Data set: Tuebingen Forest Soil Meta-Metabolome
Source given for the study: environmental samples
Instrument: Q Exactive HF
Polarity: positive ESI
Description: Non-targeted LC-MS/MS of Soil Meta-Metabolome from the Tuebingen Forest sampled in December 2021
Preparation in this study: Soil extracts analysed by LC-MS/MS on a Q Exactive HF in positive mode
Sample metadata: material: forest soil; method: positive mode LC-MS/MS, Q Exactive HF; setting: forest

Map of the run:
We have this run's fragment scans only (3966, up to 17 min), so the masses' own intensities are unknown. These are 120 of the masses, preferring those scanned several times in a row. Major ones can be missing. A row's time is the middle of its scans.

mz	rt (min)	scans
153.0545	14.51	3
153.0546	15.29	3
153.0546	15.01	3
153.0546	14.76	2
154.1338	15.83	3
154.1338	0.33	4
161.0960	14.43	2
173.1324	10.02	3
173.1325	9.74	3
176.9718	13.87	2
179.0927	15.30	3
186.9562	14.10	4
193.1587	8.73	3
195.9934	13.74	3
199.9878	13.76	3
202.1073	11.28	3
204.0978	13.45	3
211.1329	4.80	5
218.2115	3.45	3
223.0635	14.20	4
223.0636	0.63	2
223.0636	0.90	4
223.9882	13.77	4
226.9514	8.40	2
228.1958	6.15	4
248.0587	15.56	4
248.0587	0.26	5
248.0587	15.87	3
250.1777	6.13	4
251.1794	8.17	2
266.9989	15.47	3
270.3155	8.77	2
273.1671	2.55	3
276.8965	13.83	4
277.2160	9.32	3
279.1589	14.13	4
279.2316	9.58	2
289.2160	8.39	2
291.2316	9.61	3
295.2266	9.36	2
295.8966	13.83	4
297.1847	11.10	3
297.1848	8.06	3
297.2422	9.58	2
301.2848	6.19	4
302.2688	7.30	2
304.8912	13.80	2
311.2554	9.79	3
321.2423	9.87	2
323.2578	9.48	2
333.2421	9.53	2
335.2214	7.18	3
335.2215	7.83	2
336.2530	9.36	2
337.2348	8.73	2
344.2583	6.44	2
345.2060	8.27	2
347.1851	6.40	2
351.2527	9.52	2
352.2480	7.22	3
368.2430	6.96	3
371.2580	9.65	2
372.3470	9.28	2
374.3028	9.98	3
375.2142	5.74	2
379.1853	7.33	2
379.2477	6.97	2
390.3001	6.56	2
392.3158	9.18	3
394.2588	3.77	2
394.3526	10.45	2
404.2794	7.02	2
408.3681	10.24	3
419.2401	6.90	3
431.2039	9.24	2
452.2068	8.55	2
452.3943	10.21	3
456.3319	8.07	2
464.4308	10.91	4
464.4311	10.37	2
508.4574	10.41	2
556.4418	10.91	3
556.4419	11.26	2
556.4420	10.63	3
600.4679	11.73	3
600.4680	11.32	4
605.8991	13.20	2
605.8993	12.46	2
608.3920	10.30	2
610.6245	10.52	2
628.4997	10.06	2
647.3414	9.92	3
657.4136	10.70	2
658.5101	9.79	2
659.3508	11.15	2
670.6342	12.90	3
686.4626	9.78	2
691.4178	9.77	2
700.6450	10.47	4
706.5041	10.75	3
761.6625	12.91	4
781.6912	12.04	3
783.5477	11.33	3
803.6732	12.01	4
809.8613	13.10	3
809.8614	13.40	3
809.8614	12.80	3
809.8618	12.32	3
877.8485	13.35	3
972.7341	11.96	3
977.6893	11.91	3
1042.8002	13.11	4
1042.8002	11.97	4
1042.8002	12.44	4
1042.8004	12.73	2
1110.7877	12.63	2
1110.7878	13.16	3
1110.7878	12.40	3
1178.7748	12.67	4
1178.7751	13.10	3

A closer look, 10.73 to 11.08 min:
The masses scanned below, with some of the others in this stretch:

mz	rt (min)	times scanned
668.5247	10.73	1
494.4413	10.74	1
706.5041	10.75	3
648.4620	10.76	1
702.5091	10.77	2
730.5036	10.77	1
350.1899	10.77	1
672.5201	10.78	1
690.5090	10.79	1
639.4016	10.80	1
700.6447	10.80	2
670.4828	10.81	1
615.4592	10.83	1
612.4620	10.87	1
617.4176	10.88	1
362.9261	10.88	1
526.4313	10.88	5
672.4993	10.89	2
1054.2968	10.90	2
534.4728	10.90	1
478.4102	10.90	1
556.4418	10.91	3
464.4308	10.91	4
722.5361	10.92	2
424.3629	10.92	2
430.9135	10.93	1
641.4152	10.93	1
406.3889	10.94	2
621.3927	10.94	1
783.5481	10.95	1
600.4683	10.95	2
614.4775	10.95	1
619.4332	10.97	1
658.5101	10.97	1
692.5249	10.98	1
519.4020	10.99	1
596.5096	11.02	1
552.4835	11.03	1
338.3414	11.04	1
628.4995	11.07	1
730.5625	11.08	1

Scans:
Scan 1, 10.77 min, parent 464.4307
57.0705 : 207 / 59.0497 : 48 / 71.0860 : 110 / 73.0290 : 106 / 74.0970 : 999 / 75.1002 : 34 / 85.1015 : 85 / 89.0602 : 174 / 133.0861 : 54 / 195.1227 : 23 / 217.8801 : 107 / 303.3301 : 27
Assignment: Small ions: 133.0861 C6H13O3+, 89.0602 C4H9O2+, 85.1015 C6H13+, 74.0970 C4H12N+, 73.0290 C3H5O2+, 71.0860 C5H11+. Possible markers: 89.0602 (polyethylene glycol unit).

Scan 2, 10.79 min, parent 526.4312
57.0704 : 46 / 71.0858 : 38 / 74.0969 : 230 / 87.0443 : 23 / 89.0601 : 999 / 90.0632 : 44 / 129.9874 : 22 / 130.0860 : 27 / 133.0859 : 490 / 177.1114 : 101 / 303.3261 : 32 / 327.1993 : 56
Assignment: Ion formula probably C27H60NO8+. Confidence 0.62. Class: Organooxygen compounds.
Peak formulas, by exact mass:
57.0704 = C4H9+

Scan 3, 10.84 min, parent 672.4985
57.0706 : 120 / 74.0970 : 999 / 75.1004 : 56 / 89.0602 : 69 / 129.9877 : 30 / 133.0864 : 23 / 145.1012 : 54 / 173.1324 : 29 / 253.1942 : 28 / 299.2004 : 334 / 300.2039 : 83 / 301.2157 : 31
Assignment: Ion formula probably C44H66NO4+. This ion alone may not settle the call. Confidence 0.78.
Peak formulas, by exact mass:
299.2004 = C20H27O2+
145.1012 = C11H13+
74.0970 = C4H12N+
57.0706 = C4H9+

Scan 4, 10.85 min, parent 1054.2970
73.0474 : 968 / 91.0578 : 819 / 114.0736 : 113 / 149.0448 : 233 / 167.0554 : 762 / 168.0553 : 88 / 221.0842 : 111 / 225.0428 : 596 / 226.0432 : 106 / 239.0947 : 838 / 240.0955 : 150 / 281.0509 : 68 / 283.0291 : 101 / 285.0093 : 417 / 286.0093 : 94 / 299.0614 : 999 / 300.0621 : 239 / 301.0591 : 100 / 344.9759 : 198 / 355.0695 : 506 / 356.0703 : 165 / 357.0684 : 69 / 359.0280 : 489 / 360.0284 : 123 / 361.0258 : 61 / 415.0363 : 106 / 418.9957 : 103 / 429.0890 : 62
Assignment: Reads as siloxane background ion. Confidence 0.95.

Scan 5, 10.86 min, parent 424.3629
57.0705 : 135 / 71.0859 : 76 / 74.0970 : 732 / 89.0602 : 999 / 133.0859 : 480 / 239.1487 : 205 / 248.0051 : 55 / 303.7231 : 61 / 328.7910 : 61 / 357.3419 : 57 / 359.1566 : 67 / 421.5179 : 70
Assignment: Composition C22H50NO6+; not identified further. Confidence 0.98.
Peak formulas, by exact mass:
239.1487 = C10H23O6+
71.0859 = C5H11+
57.0705 = C4H9+

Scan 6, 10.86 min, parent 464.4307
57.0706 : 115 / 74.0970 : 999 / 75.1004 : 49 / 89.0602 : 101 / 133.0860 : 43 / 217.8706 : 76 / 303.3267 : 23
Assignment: Composition C26H58NO5+; not identified further. A better scan would help confirm this. Confidence 0.95.
Peak formulas, by exact mass:
57.0706 = C4H9+

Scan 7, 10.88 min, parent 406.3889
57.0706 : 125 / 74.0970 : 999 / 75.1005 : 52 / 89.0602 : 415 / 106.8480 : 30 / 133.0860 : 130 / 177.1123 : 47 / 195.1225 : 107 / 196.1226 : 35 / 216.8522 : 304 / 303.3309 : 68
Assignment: Ion formula probably C23H52NO4+. Confidence 0.78.
Peak formulas, by exact mass:
57.0706 = C4H9+

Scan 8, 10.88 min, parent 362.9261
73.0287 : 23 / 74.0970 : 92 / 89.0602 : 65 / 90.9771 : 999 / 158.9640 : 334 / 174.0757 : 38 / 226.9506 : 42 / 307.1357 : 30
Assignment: Reads as salt cluster ion. Confidence 0.94.

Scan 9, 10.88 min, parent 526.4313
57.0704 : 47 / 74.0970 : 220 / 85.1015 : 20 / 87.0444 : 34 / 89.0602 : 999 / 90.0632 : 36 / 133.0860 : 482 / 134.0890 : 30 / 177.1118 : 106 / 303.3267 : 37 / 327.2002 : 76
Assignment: Ion formula probably C27H60NO8+. Confidence 0.62.
Peak formulas, by exact mass:
57.0704 = C4H9+

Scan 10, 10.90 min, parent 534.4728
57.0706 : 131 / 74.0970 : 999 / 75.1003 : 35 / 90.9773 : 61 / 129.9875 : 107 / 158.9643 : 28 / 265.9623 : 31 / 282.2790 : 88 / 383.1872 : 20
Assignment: Ion formula probably C30H64NO6+. Confidence 0.51.
Peak formulas, by exact mass:
282.2790 = C18H36NO+
57.0706 = C4H9+

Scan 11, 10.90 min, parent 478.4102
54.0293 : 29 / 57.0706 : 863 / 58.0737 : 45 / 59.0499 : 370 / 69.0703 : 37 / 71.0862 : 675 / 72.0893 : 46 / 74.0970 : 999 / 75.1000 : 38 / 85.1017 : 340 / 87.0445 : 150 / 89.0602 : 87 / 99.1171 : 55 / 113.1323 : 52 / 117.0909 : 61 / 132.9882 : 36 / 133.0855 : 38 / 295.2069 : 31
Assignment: Ion formula probably C26H56NO6+. Confidence 0.62.
Peak formulas, by exact mass:
117.0909 = C6H13O2+
113.1323 = C8H17+
99.1171 = C7H15+
87.0445 = C4H7O2+
85.1017 = C6H13+
71.0862 = C5H11+
59.0499 = C3H7O+
57.0706 = C4H9+

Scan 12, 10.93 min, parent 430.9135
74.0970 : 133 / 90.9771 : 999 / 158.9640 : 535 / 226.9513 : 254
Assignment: Reads as salt cluster ion. Confidence 0.84.

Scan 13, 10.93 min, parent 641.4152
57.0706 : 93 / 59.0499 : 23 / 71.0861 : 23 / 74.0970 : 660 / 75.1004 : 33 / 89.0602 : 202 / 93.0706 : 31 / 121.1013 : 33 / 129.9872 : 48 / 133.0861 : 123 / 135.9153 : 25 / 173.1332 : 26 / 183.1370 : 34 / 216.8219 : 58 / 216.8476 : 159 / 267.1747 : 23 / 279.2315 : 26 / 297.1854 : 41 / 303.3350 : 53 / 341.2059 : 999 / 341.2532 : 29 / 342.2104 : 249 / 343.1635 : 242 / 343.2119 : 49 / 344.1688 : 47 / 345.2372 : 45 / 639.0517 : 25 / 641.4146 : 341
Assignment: Small ions: 133.0861 C6H13O3+, 89.0602 C4H9O2+, 74.0970 C4H12N+. Possible markers: 89.0602 (polyethylene glycol unit).

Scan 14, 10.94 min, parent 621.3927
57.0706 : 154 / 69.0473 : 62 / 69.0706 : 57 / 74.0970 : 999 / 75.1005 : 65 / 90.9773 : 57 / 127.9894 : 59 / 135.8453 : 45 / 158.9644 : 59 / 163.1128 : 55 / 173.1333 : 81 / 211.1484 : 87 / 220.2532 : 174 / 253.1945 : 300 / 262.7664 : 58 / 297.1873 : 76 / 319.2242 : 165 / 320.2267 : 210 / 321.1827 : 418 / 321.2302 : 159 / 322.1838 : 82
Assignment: Small ions: 173.1333 C13H17+, 74.0970 C4H12N+.

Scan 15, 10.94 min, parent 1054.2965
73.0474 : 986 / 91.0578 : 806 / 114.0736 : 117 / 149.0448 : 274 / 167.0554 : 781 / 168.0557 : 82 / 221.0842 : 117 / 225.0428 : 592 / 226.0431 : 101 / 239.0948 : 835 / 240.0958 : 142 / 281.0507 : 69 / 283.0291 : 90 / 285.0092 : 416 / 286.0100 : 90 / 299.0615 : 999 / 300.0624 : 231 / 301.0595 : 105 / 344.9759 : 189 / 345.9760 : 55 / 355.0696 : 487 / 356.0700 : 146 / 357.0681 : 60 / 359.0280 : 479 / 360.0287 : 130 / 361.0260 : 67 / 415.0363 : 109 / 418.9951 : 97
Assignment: Reads as siloxane background ion. Confidence 0.95.

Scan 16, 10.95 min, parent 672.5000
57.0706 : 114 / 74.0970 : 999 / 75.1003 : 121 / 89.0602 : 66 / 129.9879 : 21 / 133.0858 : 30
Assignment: Small ions: 89.0602 C4H9O2+, 74.0970 C4H12N+.

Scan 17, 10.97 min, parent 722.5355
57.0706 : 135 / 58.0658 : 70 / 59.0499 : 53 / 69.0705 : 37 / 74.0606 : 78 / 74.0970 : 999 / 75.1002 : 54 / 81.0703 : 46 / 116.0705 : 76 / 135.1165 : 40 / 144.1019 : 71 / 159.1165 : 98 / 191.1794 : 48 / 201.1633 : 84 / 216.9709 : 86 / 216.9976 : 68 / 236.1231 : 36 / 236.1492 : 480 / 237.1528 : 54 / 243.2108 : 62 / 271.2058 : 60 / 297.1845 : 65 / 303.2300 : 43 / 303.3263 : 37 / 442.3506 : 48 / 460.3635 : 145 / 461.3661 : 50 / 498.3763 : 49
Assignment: Small ions: 144.1019 C7H14NO2+, 116.0705 C5H10NO2+, 74.0970 C4H12N+, 74.0606 C3H8NO+.

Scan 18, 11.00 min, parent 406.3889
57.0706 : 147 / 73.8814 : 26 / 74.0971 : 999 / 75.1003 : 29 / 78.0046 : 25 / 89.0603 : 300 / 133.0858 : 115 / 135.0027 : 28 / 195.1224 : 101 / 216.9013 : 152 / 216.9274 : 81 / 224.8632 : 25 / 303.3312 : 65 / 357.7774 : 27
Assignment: Ion formula probably C23H52NO4+. Confidence 0.78.
Peak formulas, by exact mass:
57.0706 = C4H9+

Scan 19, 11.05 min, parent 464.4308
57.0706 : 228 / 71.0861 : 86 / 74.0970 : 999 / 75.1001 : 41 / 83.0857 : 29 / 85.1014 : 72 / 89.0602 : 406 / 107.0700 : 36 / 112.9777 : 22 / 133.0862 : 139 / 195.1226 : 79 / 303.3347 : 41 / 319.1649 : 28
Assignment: Composition C26H58NO5+; not identified further. A better scan would help confirm this. Confidence 0.97.
Peak formulas, by exact mass:
195.1226 = C8H19O5+
85.1014 = C6H13+
71.0861 = C5H11+
57.0706 = C4H9+

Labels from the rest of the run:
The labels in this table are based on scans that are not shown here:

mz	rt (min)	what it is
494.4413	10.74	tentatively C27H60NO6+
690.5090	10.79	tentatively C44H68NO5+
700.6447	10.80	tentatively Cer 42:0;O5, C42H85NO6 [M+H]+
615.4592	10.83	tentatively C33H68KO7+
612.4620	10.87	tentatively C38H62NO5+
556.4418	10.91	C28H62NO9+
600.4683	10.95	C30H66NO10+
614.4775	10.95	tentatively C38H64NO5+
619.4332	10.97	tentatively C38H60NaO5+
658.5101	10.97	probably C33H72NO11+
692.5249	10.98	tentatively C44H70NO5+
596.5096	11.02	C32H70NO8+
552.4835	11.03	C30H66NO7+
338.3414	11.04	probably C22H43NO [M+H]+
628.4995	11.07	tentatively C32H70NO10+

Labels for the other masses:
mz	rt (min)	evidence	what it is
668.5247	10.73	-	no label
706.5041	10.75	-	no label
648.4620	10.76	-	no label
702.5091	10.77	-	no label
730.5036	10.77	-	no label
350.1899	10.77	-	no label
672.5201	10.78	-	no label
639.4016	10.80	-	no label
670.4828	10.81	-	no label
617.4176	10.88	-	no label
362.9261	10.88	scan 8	probably a salt cluster ion
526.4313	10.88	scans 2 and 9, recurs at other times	tentatively C27H60NO8+ (perhaps background, or a peak's tail)
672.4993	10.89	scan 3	tentatively C44H66NO4+
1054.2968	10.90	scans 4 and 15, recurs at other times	probably a siloxane background ion (perhaps background, or a peak's tail)
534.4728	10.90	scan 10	tentatively C30H64NO6+
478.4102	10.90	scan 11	tentatively C26H56NO6+
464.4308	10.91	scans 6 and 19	probably C26H58NO5+
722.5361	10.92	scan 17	no label
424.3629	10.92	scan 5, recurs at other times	C22H50NO6+ (perhaps background, or a peak's tail)
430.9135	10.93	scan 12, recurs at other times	probably a salt cluster ion (perhaps background, or a peak's tail)
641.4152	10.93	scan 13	no label
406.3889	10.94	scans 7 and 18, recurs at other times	tentatively C23H52NO4+ (perhaps background, or a peak's tail)
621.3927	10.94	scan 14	no label
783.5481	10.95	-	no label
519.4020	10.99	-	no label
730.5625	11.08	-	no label